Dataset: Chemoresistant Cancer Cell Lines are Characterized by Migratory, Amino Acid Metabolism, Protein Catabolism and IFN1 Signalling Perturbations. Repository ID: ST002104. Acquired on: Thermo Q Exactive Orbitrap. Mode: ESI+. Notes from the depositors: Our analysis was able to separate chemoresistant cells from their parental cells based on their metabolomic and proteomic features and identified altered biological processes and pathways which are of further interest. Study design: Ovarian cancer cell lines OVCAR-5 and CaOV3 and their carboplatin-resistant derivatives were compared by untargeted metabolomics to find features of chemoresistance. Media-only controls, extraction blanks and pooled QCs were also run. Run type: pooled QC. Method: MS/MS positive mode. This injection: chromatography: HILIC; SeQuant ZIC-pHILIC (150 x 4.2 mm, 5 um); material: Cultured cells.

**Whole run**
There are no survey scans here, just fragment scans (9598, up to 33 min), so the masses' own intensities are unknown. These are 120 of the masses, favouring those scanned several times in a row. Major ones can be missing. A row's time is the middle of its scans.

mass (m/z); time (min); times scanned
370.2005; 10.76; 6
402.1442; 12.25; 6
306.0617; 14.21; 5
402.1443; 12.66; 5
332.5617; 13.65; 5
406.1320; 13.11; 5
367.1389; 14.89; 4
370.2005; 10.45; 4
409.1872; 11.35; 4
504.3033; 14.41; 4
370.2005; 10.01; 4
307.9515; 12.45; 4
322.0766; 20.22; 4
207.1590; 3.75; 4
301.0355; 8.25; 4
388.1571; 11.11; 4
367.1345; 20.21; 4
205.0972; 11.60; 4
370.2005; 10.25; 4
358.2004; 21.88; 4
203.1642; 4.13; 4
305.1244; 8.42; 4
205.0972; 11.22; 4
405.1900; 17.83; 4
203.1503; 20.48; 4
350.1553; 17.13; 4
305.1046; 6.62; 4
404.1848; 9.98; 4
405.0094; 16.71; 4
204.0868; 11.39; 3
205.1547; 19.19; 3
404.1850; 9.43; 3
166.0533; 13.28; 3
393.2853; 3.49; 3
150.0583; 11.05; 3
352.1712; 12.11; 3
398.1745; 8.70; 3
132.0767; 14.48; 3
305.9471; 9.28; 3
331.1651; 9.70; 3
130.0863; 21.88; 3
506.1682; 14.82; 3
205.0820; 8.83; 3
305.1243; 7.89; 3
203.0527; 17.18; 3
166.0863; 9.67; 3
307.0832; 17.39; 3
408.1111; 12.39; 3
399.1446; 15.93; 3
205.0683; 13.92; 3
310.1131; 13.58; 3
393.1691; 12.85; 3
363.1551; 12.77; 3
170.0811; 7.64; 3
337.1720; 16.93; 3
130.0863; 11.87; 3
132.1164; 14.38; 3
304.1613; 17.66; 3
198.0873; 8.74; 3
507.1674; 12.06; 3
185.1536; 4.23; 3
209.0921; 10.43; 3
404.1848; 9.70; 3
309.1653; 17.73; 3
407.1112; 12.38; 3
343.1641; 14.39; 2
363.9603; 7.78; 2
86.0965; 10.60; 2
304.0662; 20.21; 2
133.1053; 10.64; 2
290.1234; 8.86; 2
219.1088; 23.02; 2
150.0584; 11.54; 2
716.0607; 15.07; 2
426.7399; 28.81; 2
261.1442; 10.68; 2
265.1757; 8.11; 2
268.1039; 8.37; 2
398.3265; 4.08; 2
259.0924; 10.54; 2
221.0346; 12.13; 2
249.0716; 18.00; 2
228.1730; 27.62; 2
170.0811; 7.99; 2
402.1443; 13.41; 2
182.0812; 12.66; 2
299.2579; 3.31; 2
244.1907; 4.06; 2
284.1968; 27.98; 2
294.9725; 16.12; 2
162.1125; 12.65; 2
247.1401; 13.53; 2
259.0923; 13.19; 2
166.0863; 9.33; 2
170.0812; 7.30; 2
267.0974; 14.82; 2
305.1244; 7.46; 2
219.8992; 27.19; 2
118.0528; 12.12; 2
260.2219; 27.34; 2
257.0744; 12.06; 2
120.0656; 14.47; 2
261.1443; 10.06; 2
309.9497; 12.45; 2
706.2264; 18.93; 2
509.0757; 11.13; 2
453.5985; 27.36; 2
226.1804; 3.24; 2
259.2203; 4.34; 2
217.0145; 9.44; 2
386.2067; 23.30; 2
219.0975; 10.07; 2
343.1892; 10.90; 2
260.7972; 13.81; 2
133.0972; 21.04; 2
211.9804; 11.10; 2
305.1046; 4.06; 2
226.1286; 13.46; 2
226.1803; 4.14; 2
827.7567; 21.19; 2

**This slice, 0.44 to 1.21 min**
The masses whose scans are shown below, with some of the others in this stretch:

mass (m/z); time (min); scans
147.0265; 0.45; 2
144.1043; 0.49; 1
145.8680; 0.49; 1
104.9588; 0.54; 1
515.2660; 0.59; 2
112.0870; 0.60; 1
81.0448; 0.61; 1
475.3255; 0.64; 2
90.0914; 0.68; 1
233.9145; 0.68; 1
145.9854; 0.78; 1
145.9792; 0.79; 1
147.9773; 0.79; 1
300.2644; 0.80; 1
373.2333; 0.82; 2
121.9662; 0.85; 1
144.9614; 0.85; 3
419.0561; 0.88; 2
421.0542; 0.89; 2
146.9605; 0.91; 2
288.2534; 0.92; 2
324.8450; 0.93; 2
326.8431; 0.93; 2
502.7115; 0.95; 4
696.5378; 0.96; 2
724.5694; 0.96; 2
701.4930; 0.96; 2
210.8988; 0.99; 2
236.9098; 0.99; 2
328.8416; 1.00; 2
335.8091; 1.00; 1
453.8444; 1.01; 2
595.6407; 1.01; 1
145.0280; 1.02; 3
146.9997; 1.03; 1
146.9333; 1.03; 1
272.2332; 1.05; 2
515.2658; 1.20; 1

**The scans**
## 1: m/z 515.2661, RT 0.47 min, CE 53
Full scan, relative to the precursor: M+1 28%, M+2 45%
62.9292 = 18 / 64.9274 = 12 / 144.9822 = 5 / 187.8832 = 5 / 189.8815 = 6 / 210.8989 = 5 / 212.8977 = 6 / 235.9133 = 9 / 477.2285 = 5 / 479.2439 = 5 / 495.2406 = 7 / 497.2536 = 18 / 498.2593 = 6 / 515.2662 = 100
No annotation.

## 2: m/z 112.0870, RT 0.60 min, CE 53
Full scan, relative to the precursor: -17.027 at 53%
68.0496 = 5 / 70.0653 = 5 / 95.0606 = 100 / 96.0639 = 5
Composition C5H10N3+; not identified further. Confidence 1.00.
Annotated peaks: 95.0606: C5H7N2+ (loss of NH3); 70.0653: C4H8N+ (loss of CH2N2); 68.0496: C4H6N+ (loss of CH4N2)

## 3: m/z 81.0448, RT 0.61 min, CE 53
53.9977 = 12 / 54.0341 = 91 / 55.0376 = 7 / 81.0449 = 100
C4H5N2+; most likely C4H4N2 as [M+H]+. No structure assigned. Confidence 0.89.
Ranked candidates: Pyrimidine, c1cncnc1 as [M+H]+: 0.18; 1H-imidazol-5-ylmethanol, OCc1cnc[nH]1 as [M+H-H2O]+: 0.07; Pyrazine, c1cnccn1 as [M+H]+: 0.03; something else: 0.72
Annotated peaks: 81.0449: C4H5N2+ (precursor); 54.0341: C3H4N+ (loss of HCN)

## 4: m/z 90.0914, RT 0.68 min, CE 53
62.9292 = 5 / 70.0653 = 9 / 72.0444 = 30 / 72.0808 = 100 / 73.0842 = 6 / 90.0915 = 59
Likely Dimethylethanolamine, CN(C)CCO (C4H11NO, [M+H]+). Confidence 0.79. Likely class: Organonitrogen compounds.
Ranked candidates for C4H11NO [M+H]+: Dimethylethanolamine, CN(C)CCO: 0.79; something else: 0.21
Annotated peaks: 90.0915: C4H12NO+ (precursor); 72.0808: C4H10N+ (loss of H2O)

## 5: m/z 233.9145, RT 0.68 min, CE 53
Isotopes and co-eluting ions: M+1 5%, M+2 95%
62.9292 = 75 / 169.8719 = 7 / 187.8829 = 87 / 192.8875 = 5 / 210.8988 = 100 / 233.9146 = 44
Reads as inorganic or metal-containing ion. Confidence 0.80.

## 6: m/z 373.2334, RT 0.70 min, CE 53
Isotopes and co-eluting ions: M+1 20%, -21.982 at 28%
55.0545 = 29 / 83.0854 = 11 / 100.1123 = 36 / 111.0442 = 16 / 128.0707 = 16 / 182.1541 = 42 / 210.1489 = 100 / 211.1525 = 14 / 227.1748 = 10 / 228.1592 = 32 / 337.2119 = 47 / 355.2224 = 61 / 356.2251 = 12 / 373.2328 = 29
Likely O=C(O)CCCCC(=O)NCCCCCCNC(=O)CCCCC(=O)O (C18H32N2O6, [M+H]+). Confidence 0.76.
Ranked candidates for C18H32N2O6 [M+H]+: O=C(O)CCCCC(=O)NCCCCCCNC(=O)CCCCC(=O)O: 0.76; something else: 0.24
Annotated peaks: 373.2328: C18H33N2O6+ (precursor); 355.2224: C18H31N2O5+ (loss of H2O); 337.2119: C18H29N2O4+ (loss of 2 H2O); 228.1592: C12H22NO3+ (*CCCCCCNC(=O)CCCCC(=O)O); 227.1748: C12H23N2O2+ (loss of C6H10O4); 210.1489: C12H20NO2+ (loss of C6H13NO4); 182.1541: C11H20NO+ (loss of C7H13NO5); 128.0707: C6H10NO2+; 111.0442: C6H7O2+; 100.1123: C6H14N+; 83.0854: C6H11+; 55.0545: C4H7+

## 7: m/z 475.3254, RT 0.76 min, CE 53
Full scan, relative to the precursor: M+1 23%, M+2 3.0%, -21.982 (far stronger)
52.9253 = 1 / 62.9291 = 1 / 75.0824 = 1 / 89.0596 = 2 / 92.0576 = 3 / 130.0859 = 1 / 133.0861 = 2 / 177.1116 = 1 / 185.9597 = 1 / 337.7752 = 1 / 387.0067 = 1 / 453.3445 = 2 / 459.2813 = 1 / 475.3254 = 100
Small ions: 133.0861 C6H13O3+, 89.0596 C4H9O2+.

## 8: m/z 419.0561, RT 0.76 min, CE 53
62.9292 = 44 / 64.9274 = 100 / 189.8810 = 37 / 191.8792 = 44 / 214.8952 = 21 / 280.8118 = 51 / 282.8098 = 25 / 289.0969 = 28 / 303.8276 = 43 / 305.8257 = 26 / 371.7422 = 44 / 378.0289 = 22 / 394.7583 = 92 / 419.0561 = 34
Reads as inorganic or metal-containing ion. Confidence 0.80. The spectrum may be mixed.

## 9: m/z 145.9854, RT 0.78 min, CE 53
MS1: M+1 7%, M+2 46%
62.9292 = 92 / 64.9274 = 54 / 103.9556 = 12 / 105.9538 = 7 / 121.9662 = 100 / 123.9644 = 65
Reads as inorganic or metal-containing ion. Confidence 0.80.

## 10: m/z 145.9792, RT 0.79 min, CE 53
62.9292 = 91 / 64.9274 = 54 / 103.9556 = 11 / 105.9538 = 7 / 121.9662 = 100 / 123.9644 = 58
Reads as inorganic or metal-containing ion. Confidence 0.80. The spectrum may be mixed.

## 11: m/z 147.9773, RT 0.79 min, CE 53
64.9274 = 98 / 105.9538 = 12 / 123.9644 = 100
Reads as inorganic or metal-containing ion. Confidence 0.80. The spectrum may be mixed.

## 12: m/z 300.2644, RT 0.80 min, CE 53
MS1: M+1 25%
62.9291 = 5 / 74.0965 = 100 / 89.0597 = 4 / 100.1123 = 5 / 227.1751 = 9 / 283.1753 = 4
Small ions: 100.1123 C6H14N+, 74.0965 C4H12N+. Tentative formulas, best first: C16H34N3O2+, score 0.41.

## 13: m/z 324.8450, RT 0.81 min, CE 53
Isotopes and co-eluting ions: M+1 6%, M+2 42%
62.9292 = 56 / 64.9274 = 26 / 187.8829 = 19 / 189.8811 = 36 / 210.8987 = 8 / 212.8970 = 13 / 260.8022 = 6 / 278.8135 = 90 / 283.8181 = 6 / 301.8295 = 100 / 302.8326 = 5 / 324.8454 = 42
Reads as inorganic or metal-containing ion. Confidence 0.80.

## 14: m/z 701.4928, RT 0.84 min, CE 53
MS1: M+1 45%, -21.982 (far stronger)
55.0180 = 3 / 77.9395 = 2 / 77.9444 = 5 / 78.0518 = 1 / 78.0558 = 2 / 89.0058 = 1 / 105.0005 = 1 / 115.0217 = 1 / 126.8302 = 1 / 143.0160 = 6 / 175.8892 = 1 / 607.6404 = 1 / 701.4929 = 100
Ion formula probably C36H66N6NaO6+. This ion alone may not settle the call.

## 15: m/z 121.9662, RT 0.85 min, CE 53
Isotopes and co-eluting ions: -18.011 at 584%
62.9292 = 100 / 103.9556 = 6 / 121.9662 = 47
Reads as inorganic or metal-containing ion. Confidence 0.80.

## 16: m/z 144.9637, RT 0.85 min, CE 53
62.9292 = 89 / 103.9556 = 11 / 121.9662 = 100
Reads as inorganic or metal-containing ion. Confidence 0.80. The spectrum may be mixed.

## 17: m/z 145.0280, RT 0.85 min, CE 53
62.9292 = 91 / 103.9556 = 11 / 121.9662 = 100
Reads as inorganic or metal-containing ion. Confidence 0.80. The spectrum may be mixed.

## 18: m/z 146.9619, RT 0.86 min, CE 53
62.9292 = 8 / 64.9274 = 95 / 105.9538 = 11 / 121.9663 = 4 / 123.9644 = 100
Reads as inorganic or metal-containing ion. Confidence 0.80. The spectrum may be mixed.

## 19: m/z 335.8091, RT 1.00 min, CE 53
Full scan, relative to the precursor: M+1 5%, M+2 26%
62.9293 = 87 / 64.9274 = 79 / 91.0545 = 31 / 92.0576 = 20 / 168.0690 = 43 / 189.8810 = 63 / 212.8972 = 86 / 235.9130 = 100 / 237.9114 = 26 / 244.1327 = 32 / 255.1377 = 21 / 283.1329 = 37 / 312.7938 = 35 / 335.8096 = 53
Reads as inorganic or metal-containing ion. Confidence 0.80.

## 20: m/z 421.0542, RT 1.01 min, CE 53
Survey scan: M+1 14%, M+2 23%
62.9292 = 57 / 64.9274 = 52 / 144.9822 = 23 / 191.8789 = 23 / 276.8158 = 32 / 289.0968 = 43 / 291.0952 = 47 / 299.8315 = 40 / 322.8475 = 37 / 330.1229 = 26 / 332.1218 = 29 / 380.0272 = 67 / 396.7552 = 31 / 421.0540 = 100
Reads as inorganic or metal-containing ion. Confidence 0.80.

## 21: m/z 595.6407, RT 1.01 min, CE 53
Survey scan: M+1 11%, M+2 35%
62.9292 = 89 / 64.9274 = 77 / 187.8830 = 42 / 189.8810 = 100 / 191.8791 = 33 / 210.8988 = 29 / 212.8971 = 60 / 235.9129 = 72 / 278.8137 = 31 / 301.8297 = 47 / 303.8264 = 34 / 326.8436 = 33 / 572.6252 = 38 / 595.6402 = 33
Reads as inorganic or metal-containing ion. Confidence 0.80.

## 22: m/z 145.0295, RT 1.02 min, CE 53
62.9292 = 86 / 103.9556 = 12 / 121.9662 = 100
Reads as inorganic or metal-containing ion. Confidence 0.80. The spectrum may be mixed.

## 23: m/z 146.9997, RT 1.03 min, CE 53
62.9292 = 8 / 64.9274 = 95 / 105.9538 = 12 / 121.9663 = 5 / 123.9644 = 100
Reads as inorganic or metal-containing ion. Confidence 0.80. The spectrum may be mixed.

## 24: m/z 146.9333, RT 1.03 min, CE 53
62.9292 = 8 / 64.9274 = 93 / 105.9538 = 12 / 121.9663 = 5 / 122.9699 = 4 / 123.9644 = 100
Reads as inorganic or metal-containing ion. Confidence 0.80. The spectrum may be mixed.

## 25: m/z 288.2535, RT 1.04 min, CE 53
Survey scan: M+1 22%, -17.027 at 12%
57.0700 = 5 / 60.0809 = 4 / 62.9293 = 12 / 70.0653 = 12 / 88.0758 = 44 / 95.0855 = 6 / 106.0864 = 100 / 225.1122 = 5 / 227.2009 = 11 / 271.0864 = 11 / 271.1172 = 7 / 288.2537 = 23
Tentative: Lauryl diethanolamide (C16H33NO3, [M+H]+), CCCCCCCCCCCC(=O)N(CCO)CCO, or a close isomer. The spectrum does not place double bonds or branches. Compound class: Lipids and lipid-like molecules / Fatty Acyls.
Annotated peaks: 288.2537: C16H34NO3+ (precursor); 227.2009: C14H27O2+ (loss of C2H7NO); 106.0864: C4H12NO2+ (loss of C12H22O); 95.0855: C7H11+; 88.0758: C4H10NO+; 70.0653: C4H8N+; 57.0700: C4H9+

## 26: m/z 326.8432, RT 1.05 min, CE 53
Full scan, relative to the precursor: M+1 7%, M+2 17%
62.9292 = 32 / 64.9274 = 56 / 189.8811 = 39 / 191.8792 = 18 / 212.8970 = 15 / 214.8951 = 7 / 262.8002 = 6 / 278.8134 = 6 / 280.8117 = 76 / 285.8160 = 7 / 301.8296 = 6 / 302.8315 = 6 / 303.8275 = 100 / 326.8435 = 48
Reads as inorganic or metal-containing ion. Confidence 0.80.

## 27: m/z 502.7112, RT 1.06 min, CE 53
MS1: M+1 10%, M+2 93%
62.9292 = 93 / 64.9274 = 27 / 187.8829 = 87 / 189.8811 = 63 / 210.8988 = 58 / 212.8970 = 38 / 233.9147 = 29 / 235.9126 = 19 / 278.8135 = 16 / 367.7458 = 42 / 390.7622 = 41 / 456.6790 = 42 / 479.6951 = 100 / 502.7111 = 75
Reads as inorganic or metal-containing ion. Confidence 0.80.

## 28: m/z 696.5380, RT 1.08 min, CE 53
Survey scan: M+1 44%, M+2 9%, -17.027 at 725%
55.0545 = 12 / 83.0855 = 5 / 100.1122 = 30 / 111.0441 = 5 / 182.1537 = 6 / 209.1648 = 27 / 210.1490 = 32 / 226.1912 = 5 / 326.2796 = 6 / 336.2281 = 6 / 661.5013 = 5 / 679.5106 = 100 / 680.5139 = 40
Tentatively O=C1CCCCC(=O)NCCCCCCNC(=O)CCCCC(=O)NCCCCCCNC(=O)CCCCC(=O)NCCCCCCN1 or a related isomer (C36H66N6O6, [M+NH4]+). Confidence 0.51.
Ranked candidates for C36H66N6O6 [M+NH4]+: O=C1CCCCC(=O)NCCCCCCNC(=O)CCCCC(=O)NCCCCCCNC(=O)CCCCC(=O)NCCCCCCN1: 0.36; something else: 0.64
Annotated peaks: 679.5106: C36H67N6O6+ (loss of NH3); 661.5013: C36H65N6O5+ (loss of H2O + NH3); 336.2281: C18H30N3O3+; 226.1912: C12H24N3O+; 210.1490: C12H20NO2+; 209.1648: C12H21N2O+; 182.1537: C11H20NO+; 111.0441: C6H7O2+; 100.1122: C6H14N+; 83.0855: C6H11+; 55.0545: C4H7+

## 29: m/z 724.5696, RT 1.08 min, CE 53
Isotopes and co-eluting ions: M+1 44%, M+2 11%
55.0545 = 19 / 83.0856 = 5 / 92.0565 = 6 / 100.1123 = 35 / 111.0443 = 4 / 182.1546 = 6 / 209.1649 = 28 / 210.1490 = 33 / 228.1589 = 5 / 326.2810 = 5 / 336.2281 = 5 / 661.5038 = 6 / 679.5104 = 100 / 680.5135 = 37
Small ions: 100.1123 C6H14N+, 83.0856 C6H11+, 55.0545 C4H7+.

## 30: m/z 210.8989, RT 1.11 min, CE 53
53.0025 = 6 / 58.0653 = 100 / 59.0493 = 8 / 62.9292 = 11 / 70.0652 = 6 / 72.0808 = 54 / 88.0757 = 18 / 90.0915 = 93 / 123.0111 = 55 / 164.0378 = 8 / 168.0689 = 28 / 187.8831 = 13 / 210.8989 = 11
Not annotated.

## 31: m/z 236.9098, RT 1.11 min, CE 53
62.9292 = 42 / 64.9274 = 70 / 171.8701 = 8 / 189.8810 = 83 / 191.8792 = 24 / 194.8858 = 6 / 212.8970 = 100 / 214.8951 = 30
Reads as inorganic or metal-containing ion. Confidence 0.80. The spectrum may be mixed.

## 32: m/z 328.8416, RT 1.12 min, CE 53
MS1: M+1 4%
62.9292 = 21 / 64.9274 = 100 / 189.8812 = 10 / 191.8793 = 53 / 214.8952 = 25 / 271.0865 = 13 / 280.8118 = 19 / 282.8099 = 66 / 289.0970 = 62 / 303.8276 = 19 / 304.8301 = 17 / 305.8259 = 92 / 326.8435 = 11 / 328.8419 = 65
Reads as inorganic or metal-containing ion. Confidence 0.80.

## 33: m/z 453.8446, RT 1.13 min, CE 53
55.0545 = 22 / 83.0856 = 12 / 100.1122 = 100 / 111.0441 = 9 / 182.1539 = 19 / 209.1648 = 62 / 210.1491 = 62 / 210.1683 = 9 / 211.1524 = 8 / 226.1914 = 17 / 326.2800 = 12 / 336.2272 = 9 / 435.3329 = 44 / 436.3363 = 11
Small ions: 111.0441 C6H7O2+, 100.1122 C6H14N+, 83.0856 C6H11+, 55.0545 C4H7+. The spectrum may be mixed.

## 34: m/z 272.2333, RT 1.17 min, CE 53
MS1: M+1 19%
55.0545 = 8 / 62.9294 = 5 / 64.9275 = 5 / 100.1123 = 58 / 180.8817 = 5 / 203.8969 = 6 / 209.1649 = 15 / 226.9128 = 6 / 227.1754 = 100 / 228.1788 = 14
Losses from the precursor: C2H7N to 227.1754. Tentative formulas, best first: C14H30N3O2+, score 0.63. The first would be C14H29N3O2 as [M+H]+. Assuming C14H30N3O2+: assigned product ions: 227.1754 C12H23N2O2+, 209.1649 C12H21N2O+, 100.1123 C6H14N+, 55.0545 C4H7+.

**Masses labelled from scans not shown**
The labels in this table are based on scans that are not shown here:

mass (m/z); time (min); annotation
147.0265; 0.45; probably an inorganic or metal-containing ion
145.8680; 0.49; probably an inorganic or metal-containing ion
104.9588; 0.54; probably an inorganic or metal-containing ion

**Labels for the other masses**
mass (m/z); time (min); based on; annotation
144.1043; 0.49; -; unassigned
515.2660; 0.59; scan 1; unassigned
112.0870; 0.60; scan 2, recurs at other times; C5H10N3+ (perhaps background, or a peak's tail)
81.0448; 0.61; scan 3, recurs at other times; probably C4H4N2 [M+H]+ (perhaps background, or a peak's tail)
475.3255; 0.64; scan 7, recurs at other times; unassigned (perhaps background, or a peak's tail)
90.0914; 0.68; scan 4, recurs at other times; likely Dimethylethanolamine, C4H11NO [M+H]+ (perhaps background, or a peak's tail)
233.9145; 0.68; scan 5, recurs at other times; probably an inorganic or metal-containing ion (perhaps background, or a peak's tail)
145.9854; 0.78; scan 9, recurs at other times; probably an inorganic or metal-containing ion (perhaps background, or a peak's tail)
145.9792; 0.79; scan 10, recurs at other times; probably an inorganic or metal-containing ion (perhaps background, or a peak's tail)
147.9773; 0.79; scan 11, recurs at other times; probably an inorganic or metal-containing ion (perhaps background, or a peak's tail)
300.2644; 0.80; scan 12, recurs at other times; unassigned (perhaps background, or a peak's tail)
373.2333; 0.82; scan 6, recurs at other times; likely O=C(O)CCCCC(=O)NCCCCCCNC(=O)CCCCC(=O)O, C18H32N2O6 [M+H]+, usually a lab contaminant (perhaps background, or a peak's tail)
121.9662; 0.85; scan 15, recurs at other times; probably an inorganic or metal-containing ion (perhaps background, or a peak's tail)
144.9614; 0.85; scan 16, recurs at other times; probably an inorganic or metal-containing ion (perhaps background, or a peak's tail)
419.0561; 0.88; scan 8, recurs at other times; probably an inorganic or metal-containing ion (perhaps background, or a peak's tail)
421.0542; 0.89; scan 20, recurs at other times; probably an inorganic or metal-containing ion (perhaps background, or a peak's tail)
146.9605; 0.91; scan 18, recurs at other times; probably an inorganic or metal-containing ion (perhaps background, or a peak's tail)
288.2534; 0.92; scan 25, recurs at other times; tentatively Lauryl diethanolamide or an isomer, C16H33NO3 [M+H]+, usually a lab contaminant (perhaps background, or a peak's tail)
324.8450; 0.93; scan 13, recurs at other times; probably an inorganic or metal-containing ion (perhaps background, or a peak's tail)
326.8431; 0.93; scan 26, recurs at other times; probably an inorganic or metal-containing ion (perhaps background, or a peak's tail)
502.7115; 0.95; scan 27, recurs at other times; probably an inorganic or metal-containing ion (perhaps background, or a peak's tail)
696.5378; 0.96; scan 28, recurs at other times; tentatively O=C1CCCCC(=O)NCCCCCCNC(=O)CCCCC(=O)NCCCCCCNC(=O)CCCCC(=O)NCCCCCCN1 or an isomer, C36H66N6O6 [M+NH4]+, usually a lab contaminant (perhaps background, or a peak's tail)
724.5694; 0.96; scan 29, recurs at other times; unassigned (perhaps background, or a peak's tail)
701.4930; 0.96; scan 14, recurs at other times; tentatively C36H66N6NaO6+ (perhaps background, or a peak's tail)
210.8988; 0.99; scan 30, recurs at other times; unassigned (perhaps background, or a peak's tail)
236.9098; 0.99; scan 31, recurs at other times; probably an inorganic or metal-containing ion (perhaps background, or a peak's tail)
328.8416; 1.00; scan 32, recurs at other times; probably an inorganic or metal-containing ion (perhaps background, or a peak's tail)
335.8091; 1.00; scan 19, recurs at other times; probably an inorganic or metal-containing ion (perhaps background, or a peak's tail)
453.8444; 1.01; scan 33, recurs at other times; unassigned (perhaps background, or a peak's tail)
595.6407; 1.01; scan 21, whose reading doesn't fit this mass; unassigned
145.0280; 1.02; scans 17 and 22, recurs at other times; probably an inorganic or metal-containing ion (perhaps background, or a peak's tail)
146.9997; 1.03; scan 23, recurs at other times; probably an inorganic or metal-containing ion (perhaps background, or a peak's tail)
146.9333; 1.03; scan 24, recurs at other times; probably an inorganic or metal-containing ion (perhaps background, or a peak's tail)
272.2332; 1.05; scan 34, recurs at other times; unassigned (perhaps background, or a peak's tail)
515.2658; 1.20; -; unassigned